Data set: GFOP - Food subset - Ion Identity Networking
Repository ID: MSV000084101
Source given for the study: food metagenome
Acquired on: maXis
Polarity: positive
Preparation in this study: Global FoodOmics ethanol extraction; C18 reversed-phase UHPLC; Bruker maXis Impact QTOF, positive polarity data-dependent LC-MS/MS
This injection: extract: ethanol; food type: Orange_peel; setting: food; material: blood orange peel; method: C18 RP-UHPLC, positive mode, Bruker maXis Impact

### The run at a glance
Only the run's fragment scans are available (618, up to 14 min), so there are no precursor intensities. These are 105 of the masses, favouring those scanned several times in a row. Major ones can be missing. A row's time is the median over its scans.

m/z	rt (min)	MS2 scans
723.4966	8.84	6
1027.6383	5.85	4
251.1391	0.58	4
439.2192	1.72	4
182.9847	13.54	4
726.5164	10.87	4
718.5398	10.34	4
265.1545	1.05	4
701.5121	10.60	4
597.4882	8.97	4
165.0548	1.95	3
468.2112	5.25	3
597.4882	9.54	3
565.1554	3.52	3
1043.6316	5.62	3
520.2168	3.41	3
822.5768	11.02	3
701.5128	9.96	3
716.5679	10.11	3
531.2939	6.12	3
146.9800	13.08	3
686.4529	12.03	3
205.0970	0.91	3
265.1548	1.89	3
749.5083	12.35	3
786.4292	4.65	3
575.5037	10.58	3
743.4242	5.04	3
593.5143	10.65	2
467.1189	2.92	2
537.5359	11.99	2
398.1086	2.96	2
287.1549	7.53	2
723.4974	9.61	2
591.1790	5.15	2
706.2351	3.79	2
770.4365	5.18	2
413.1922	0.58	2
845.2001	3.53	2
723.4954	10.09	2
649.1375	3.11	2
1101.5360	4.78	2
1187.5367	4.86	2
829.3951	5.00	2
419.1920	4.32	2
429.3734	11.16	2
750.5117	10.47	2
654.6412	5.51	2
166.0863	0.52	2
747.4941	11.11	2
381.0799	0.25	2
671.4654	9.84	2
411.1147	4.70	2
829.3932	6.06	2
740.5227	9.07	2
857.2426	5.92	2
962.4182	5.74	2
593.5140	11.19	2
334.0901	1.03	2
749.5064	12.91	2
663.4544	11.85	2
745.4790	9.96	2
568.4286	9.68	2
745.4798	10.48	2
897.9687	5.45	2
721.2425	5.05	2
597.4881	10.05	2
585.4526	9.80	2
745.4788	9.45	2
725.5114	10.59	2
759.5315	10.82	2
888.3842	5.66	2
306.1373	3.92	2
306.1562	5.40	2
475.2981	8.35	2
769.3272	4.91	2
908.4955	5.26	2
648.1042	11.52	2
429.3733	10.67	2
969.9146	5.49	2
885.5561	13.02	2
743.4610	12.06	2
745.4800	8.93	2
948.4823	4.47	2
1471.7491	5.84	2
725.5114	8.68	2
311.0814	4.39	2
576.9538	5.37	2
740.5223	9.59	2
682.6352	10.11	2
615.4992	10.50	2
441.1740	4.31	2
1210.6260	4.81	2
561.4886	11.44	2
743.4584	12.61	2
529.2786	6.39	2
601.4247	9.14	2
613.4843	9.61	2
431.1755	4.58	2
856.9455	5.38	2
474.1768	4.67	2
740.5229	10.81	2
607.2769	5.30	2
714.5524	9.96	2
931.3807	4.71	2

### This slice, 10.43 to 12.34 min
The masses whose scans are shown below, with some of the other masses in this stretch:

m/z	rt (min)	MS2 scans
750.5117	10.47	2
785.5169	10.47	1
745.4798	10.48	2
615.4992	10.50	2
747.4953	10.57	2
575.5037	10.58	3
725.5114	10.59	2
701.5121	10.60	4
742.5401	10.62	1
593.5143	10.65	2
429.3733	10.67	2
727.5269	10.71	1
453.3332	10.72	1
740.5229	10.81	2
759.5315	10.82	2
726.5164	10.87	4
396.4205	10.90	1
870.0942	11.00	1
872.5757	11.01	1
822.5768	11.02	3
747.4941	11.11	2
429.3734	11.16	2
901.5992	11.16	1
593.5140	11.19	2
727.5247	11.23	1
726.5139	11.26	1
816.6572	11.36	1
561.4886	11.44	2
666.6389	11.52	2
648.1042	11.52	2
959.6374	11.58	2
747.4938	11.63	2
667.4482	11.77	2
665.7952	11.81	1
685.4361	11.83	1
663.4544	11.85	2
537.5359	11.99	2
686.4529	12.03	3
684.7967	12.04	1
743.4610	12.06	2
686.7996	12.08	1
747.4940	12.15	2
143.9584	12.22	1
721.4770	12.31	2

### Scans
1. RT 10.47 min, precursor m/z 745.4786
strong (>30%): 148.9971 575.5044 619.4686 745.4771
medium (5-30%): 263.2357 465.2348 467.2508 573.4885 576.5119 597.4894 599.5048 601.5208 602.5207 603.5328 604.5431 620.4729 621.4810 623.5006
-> Ion C41H71NaO8P+, likely [M+Na]+ of C41H71O8P; structure open. This scan alone may not settle the call. Estimated probability 0.89.
Peaks: m/z 148.9971 C2H7NaO4P+; m/z 597.4894 C39H65O4+; m/z 601.5208 C39H69O4+; m/z 603.5328 C39H71O4+; m/z 623.5006 C39H68NaO4+; m/z 745.4771 precursor

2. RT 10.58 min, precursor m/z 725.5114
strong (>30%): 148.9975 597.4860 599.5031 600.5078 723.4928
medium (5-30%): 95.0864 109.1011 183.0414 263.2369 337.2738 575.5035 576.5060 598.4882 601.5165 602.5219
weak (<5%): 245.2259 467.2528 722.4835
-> [M+H]+ of C41H73O8P; a weak lead is CCCCCC=CCC=CCCCCCCCC(=O)OCC(COP(=O)(O)OCC)OC(=O)CCCCCCCC=CCC=CCCCCC or something close to it. Estimated probability 0.53.
Peaks: m/z 95.0864 C7H11+; m/z 109.1011 C8H13+; m/z 183.0414 C5H12O5P+; m/z 245.2259 C18H29+; m/z 263.2369 C18H31O+; m/z 337.2738 C21H37O3+; m/z 575.5035 C37H67O4+; m/z 599.5031 C39H67O4+; m/z 601.5165 C39H69O4+

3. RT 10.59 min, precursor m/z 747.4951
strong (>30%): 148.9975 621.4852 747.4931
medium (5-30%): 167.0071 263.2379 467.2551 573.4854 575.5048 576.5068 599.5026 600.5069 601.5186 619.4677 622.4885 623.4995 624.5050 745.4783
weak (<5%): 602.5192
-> Appears at about the same time as scan 2, and the two masses fit one molecule, C41H73O8P, as [M+H]+ there and [M+Na]+ here. [M+Na]+ of C41H73O8P; a weak lead is CCCCCC=CCC=CCCCCCCCC(=O)OCC(COP(=O)(O)OCC)OC(=O)CCCCCCCC=CCC=CCCCCC or something close to it. Estimated probability 0.51. Likely class: Glycerophospholipids.
Peaks: m/z 148.9975 C2H7NaO4P+; m/z 167.0071 C2H9NaO5P+; m/z 263.2379 C18H31O+; m/z 623.4995 C39H68NaO4+; m/z 747.4931 precursor

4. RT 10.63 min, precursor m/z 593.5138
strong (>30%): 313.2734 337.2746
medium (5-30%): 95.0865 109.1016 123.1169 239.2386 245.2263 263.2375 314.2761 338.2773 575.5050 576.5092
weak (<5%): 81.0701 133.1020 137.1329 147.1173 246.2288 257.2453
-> Ion formula probably C37H69O5+.
Peaks: m/z 95.0865 C7H11+; m/z 109.1016 C8H13+; m/z 123.1169 C9H15+; m/z 239.2386 C16H31O+; m/z 245.2263 C18H29+; m/z 263.2375 C18H31O+; m/z 313.2734 C19H37O3+; m/z 337.2746 C21H37O3+; m/z 575.5050 C37H67O4+ (loss of H2O)

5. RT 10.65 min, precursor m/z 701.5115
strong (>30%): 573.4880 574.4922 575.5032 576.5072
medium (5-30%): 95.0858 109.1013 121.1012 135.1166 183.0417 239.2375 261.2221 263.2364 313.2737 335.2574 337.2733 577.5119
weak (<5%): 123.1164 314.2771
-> [M+H]+ of C39H73O8P; a weak lead is 1-palmitoyl-2-linoleoyl-glycero-3-phosphoethanol, CCCCCC=CCC=CCCCCCCCC(=O)OC(COC(=O)CCCCCCCCCCCCCCC)COP(=O)(O)OCC or something close to it. Estimated probability 0.54.
Peaks: m/z 95.0858 C7H11+; m/z 109.1013 C8H13+; m/z 121.1012 C9H13+; m/z 123.1164 C9H15+; m/z 135.1166 C10H15+; m/z 183.0417 C5H12O5P+; m/z 239.2375 C16H31O+; m/z 261.2221 C18H29O+; m/z 263.2364 C18H31O+; m/z 313.2737 C19H37O3+; m/z 335.2574 C21H35O3+; m/z 337.2733 C21H37O3+; m/z 573.4880 C37H65O4+; m/z 575.5032 C37H67O4+

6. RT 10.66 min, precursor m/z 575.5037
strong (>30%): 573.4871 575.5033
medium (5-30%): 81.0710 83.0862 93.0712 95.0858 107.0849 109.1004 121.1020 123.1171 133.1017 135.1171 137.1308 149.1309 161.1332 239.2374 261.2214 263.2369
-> Ion formula probably C37H67O4+. Estimated probability 0.56.
Peaks: m/z 83.0862 C6H11+; m/z 95.0858 C7H11+; m/z 107.0849 C8H11+; m/z 109.1004 C8H13+; m/z 121.1020 C9H13+; m/z 123.1171 C9H15+; m/z 133.1017 C10H13+; m/z 135.1171 C10H15+; m/z 161.1332 C12H17+; m/z 239.2374 C16H31O+; m/z 261.2214 C18H29O+; m/z 263.2369 C18H31O+; m/z 575.5033 precursor

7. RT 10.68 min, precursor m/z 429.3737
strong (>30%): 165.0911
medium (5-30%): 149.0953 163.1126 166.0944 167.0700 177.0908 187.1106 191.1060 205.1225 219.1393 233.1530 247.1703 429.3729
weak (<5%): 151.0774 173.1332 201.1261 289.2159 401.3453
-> Composition C29H49O2+; not identified further. Estimated probability 0.99.
Peaks: m/z 149.0953 C10H13O+; m/z 163.1126 C11H15O+; m/z 165.0911 C10H13O2+; m/z 177.0908 C11H13O2+; m/z 191.1060 C12H15O2+; m/z 205.1225 C13H17O2+; m/z 219.1393 C14H19O2+; m/z 233.1530 C15H21O2+; m/z 247.1703 C16H23O2+; m/z 429.3729 precursor

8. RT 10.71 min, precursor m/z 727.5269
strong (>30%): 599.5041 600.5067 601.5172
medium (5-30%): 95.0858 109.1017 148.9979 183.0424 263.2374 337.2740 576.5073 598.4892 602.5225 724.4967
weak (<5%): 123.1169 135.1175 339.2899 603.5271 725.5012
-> [M+H]+ of C41H75O8P; a weak lead is CCCCCC=CCC=CCCCCCCCC(=O)OC(COC(=O)CCCCCCCC=CCCCCCCCC)COP(=O)(O)OCC or something close to it. Estimated probability 0.58.
Peaks: m/z 95.0858 C7H11+; m/z 109.1017 C8H13+; m/z 123.1169 C9H15+; m/z 183.0424 C5H12O5P+; m/z 263.2374 C18H31O+; m/z 337.2740 C21H37O3+; m/z 339.2899 C21H39O3+; m/z 599.5041 C39H67O4+; m/z 601.5172 C39H69O4+

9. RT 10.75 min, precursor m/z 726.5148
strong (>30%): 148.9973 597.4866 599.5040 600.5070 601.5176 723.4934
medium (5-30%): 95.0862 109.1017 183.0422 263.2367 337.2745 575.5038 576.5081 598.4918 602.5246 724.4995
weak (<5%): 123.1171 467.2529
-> [M+H]+ of C41H73O8P; a weak lead is CCC=CCC=CCC=CCCCCCC(=O)OC(COC(=O)CCCCCCCCCC=CCCCCCCCC)COP(=O)(O)OCC or something close to it. What was isolated is the M+1 isotope of that ion. Estimated probability 0.52.

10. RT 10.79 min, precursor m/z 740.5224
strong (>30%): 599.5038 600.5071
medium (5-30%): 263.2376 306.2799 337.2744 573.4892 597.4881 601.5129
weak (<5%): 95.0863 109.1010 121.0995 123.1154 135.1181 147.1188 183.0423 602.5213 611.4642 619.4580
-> Lipid: PE 36:4 (C41H74NO8P, [M+H]+). Only the total of carbons and double bonds is known.
Peaks: m/z 183.0423 C5H12O5P+; m/z 263.2376 C18H31O+; m/z 306.2799 C20H36NO+; m/z 337.2744 C21H37O3+; m/z 573.4892 C37H65O4+; m/z 599.5038 C39H67O4+

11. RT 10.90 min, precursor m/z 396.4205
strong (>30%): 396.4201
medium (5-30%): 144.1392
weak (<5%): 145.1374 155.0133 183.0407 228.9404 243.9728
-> Ion formula probably C26H54NO+.

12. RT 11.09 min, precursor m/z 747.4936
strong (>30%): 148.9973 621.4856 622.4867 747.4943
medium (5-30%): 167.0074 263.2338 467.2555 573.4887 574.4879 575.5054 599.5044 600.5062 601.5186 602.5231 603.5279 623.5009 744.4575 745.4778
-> [M+Na]+ of C41H73O8P; a weak lead is CCCCCC=CCC=CCCCCCCCC(=O)OCC(COP(=O)(O)OCC)OC(=O)CCCCCCCC=CCC=CCCCCC or something close to it. Estimated probability 0.50.
Peaks: m/z 148.9973 C2H7NaO4P+; m/z 167.0074 C2H9NaO5P+; m/z 263.2338 C16H32NaO+; m/z 575.5054 C37H67O4+; m/z 623.5009 C39H68NaO4+; m/z 747.4943 precursor

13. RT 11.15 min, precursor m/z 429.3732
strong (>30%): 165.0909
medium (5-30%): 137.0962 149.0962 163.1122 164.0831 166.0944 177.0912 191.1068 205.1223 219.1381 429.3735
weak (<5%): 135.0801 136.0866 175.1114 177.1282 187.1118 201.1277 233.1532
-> Composition C29H49O2+; not identified further. Estimated probability 0.98.
Peaks: m/z 137.0962 C9H13O+; m/z 149.0962 C10H13O+; m/z 163.1122 C11H15O+; m/z 164.0831 C10H12O2+•; m/z 165.0909 C10H13O2+; m/z 177.0912 C11H13O2+; m/z 191.1068 C12H15O2+; m/z 205.1223 C13H17O2+; m/z 219.1381 C14H19O2+; m/z 429.3735 precursor
Structure candidates for C29H48O2 [M+H]+, most likely first: Cc1c(C)c2c(c(C)c1O)CCC(C)(C=CCC(C)CCCC(C)CCCC(C)C)O2, p=26%; something else, p=74%

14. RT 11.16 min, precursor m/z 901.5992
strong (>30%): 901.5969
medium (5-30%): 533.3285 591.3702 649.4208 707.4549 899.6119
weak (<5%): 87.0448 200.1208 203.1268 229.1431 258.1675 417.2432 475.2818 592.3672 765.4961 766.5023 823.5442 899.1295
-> Small ions: 87.0448 C4H7O2+.

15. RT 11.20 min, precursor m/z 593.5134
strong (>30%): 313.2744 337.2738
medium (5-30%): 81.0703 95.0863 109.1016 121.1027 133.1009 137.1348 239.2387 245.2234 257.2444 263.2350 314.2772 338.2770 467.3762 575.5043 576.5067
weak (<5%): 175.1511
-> Ion formula probably C37H69O5+.
Peaks: m/z 81.0703 C6H9+; m/z 95.0863 C7H11+; m/z 109.1016 C8H13+; m/z 133.1009 C10H13+; m/z 313.2744 C19H37O3+; m/z 337.2738 C21H37O3+; m/z 467.3762 C28H51O5+; m/z 575.5043 C37H67O4+ (loss of H2O)

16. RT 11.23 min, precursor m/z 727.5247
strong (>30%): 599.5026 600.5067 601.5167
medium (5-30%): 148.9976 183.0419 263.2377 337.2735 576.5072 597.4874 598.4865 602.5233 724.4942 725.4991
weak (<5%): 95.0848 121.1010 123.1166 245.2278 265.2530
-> [M+H]+ of C41H75O8P; a weak lead is CCCCCC=CCC=CCCCCCCCC(=O)OC(COC(=O)CCCCCCCC=CCCCCCCCC)COP(=O)(O)OCC or something close to it. Estimated probability 0.58.
Peaks: m/z 95.0848 C7H11+; m/z 121.1010 C9H13+; m/z 123.1166 C9H15+; m/z 183.0419 C5H12O5P+; m/z 263.2377 C18H31O+; m/z 265.2530 C18H33O+; m/z 337.2735 C21H37O3+; m/z 599.5026 C39H67O4+; m/z 601.5167 C39H69O4+

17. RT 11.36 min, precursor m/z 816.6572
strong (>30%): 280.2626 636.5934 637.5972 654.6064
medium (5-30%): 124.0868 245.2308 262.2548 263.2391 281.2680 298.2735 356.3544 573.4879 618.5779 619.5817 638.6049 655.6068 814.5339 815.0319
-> Tentatively the lipid HexCer 40:1;O4 (C46H89NO10, [M+H]+). Estimated probability 0.67.
Peaks: m/z 280.2626 C18H34NO+; m/z 298.2735 C18H36NO2+; m/z 356.3544 C22H46NO2+; m/z 619.5817 C44H75O+; m/z 636.5934 C40H78NO4+; m/z 654.6064 C40H80NO5+

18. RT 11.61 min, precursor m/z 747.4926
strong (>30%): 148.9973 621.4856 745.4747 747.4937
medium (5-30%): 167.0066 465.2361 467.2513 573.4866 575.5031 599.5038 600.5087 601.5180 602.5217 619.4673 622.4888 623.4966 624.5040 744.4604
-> [M+Na]+ of C41H73O8P; a weak lead is CCCCCC=CCC=CCCCCCCCC(=O)OCC(COP(=O)(O)OCC)OC(=O)CCCCCCCC=CCC=CCCCCC or something close to it. Estimated probability 0.51. Likely class: Glycerophospholipids.
Peaks: m/z 148.9973 C2H7NaO4P+; m/z 465.2361 C23H39NaO6P+; m/z 467.2513 C23H41NaO6P+; m/z 747.4937 precursor

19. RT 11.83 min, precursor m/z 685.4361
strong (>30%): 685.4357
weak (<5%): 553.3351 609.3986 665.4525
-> Ion formula probably C42H63NaO4P+. This ion alone may not settle the call.

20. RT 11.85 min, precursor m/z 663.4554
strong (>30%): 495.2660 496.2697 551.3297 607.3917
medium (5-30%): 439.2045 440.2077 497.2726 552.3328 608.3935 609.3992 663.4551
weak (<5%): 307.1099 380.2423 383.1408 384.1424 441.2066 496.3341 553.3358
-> Putatively Tris(2,4-di-tert-butylphenyl)phosphate (C42H63O4P, [M+H]+): CC(C)(C)c1ccc(OP(=O)(Oc2ccc(C(C)(C)C)cc2C(C)(C)C)Oc2ccc(C(C)(C)C)cc2C(C)(C)C)c(C(C)(C)C)c1.
Peaks: m/z 383.1408 C22H24O4P+; m/z 439.2045 C26H32O4P+; m/z 495.2660 C30H40O4P+; m/z 551.3297 C34H48O4P+; m/z 607.3917 C38H56O4P+ (loss of C4H8); m/z 663.4551 precursor

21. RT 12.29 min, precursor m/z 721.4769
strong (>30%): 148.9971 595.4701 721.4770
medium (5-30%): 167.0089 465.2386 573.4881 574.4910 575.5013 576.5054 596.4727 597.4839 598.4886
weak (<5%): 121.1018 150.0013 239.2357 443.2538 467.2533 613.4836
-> Ion C39H71NaO8P+, likely [M+Na]+ of C39H71O8P; structure open. Estimated probability 0.99. Likely class: Glycerophospholipids.
Peaks: m/z 148.9971 C2H7NaO4P+; m/z 167.0089 C2H9NaO5P+; m/z 465.2386 C23H39NaO6P+; m/z 597.4839 C37H66NaO4+; m/z 721.4770 precursor

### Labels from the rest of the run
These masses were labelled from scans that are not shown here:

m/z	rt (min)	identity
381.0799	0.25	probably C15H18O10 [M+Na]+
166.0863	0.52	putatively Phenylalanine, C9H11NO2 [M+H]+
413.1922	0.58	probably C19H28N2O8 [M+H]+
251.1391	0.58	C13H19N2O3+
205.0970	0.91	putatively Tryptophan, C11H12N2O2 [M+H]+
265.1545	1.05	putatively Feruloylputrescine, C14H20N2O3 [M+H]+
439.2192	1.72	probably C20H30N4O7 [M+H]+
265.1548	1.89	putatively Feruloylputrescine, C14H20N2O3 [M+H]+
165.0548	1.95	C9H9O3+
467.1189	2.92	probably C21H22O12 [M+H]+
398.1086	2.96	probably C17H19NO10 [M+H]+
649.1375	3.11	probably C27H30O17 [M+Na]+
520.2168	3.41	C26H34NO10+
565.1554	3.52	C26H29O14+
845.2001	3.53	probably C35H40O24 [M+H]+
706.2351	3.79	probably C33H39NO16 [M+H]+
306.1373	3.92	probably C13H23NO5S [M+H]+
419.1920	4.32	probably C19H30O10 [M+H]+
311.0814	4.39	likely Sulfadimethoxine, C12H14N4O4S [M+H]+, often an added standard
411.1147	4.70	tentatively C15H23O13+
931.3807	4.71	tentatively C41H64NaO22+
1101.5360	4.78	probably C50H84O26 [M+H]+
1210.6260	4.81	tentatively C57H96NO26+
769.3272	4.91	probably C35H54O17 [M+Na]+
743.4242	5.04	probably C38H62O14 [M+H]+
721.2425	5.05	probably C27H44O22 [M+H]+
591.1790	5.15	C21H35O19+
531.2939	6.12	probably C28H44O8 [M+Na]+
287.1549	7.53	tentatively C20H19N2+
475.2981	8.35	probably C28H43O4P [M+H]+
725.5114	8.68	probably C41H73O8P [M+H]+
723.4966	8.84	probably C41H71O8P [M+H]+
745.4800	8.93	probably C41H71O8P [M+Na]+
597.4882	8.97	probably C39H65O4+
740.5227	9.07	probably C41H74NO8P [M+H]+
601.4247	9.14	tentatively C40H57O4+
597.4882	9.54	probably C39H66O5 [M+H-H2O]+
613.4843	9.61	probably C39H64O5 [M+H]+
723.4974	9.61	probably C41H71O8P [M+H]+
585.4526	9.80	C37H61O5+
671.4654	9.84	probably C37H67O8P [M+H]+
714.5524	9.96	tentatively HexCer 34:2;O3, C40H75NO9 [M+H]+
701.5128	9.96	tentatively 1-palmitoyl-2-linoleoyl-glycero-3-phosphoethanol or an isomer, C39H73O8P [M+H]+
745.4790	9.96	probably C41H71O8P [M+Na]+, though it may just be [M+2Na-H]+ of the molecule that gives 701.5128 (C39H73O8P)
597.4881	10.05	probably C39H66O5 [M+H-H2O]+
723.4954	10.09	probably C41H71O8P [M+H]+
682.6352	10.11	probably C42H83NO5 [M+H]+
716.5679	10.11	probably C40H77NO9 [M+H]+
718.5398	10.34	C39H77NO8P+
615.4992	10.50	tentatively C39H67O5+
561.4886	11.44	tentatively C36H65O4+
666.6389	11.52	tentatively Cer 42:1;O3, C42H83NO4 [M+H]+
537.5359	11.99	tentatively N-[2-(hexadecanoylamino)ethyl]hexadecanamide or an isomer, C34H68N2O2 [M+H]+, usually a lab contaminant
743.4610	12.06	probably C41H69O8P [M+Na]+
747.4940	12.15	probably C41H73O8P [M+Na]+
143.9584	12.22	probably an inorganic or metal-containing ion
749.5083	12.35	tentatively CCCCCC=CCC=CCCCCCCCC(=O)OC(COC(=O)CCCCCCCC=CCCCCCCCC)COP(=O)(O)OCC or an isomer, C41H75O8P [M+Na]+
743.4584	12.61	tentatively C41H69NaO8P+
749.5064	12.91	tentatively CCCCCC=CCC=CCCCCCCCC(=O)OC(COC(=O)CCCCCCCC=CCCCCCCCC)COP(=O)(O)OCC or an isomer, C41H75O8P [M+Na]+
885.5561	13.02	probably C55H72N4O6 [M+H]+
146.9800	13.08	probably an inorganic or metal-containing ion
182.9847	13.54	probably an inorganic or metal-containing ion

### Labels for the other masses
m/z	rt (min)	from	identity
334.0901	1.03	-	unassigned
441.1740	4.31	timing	probably [M+Na]+ of the molecule that gives 419.1920 (C19H30O10)
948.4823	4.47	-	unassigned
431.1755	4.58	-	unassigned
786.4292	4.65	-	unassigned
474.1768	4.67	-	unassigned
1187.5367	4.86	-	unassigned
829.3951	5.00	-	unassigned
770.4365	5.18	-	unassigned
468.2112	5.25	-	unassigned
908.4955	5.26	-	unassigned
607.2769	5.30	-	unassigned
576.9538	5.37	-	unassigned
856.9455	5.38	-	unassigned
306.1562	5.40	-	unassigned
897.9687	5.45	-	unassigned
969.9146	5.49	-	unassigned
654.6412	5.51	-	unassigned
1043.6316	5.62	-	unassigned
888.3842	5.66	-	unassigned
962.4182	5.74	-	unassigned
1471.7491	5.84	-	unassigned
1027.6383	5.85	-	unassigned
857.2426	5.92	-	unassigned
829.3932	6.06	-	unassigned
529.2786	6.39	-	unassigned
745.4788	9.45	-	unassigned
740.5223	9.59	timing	probably [M+NH4]+ of the molecule that gives 723.4974 (C41H71O8P)
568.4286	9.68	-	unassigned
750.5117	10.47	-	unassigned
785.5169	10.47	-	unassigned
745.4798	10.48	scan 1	probably C41H71O8P [M+Na]+
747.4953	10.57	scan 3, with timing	probably [M+Na]+ of the molecule that gives 725.5114 (C41H73O8P)
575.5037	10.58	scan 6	tentatively C37H67O4+
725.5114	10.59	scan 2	tentatively CCCCCC=CCC=CCCCCCCCC(=O)OCC(COP(=O)(O)OCC)OC(=O)CCCCCCCC=CCC=CCCCCC or an isomer, C41H73O8P [M+H]+
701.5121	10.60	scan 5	tentatively 1-palmitoyl-2-linoleoyl-glycero-3-phosphoethanol or an isomer, C39H73O8P [M+H]+
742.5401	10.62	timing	probably [M+NH4]+ of the molecule that gives 725.5114 (C41H73O8P)
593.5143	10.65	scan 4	tentatively C37H69O5+
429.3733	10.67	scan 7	C29H49O2+
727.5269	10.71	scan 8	tentatively CCCCCC=CCC=CCCCCCCCC(=O)OC(COC(=O)CCCCCCCC=CCCCCCCCC)COP(=O)(O)OCC or an isomer, C41H75O8P [M+H]+
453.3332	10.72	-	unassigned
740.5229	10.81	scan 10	PE 36:4, C41H74NO8P [M+H]+
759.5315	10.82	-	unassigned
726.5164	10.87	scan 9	perhaps an isotope peak of C41H74O8P+
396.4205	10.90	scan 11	tentatively C26H54NO+
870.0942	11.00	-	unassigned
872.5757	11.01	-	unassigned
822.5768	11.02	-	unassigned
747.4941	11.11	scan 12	tentatively CCCCCC=CCC=CCCCCCCCC(=O)OCC(COP(=O)(O)OCC)OC(=O)CCCCCCCC=CCC=CCCCCC or an isomer, C41H73O8P [M+Na]+
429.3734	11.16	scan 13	C29H49O2+
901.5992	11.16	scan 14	unassigned
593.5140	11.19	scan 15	tentatively C37H69O5+
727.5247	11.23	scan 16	tentatively CCCCCC=CCC=CCCCCCCCC(=O)OC(COC(=O)CCCCCCCC=CCCCCCCCC)COP(=O)(O)OCC or an isomer, C41H75O8P [M+H]+
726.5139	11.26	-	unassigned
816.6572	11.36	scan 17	tentatively HexCer 40:1;O4, C46H89NO10 [M+H]+
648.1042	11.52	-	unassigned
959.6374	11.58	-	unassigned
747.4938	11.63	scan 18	tentatively CCCCCC=CCC=CCCCCCCCC(=O)OCC(COP(=O)(O)OCC)OC(=O)CCCCCCCC=CCC=CCCCCC or an isomer, C41H73O8P [M+Na]+
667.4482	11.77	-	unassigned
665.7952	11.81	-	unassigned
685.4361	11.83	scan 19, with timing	probably [M+Na]+ of the molecule that gives 663.4544 (putatively Tris(2,4-di-tert-butylphenyl)phosphate), usually a lab contaminant
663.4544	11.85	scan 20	putatively Tris(2,4-di-tert-butylphenyl)phosphate, C42H63O4P [M+H]+, usually a lab contaminant
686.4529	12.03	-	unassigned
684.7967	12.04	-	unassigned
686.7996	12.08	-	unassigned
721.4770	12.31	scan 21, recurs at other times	probably C39H71O8P [M+Na]+ (perhaps background, or a peak's tail)

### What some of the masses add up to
- At 4.32 min, 2 masses probably come from one molecule, C19H30O10: 419.1920 [M+H]+ and 441.1740 [M+Na]+.
- At 9.61 min, 2 masses probably come from one molecule, C41H71O8P: 723.4974 [M+H]+ and 740.5223 [M+NH4]+.
- At 10.59 min, 3 masses probably come from one molecule, tentatively CCCCCC=CCC=CCCCCCCCC(=O)OCC(COP(=O)(O)OCC)OC(=O)CCCCCCCC=CCC=CCCCCC or an isomer (C41H73O8P): 725.5114 [M+H]+, 747.4953 [M+Na]+ and 742.5401 [M+NH4]+.
- At 11.85 min, 2 masses probably come from one molecule, putatively Tris(2,4-di-tert-butylphenyl)phosphate (C42H63O4P), usually a lab contaminant: 663.4544 [M+H]+ and 685.4361 [M+Na]+.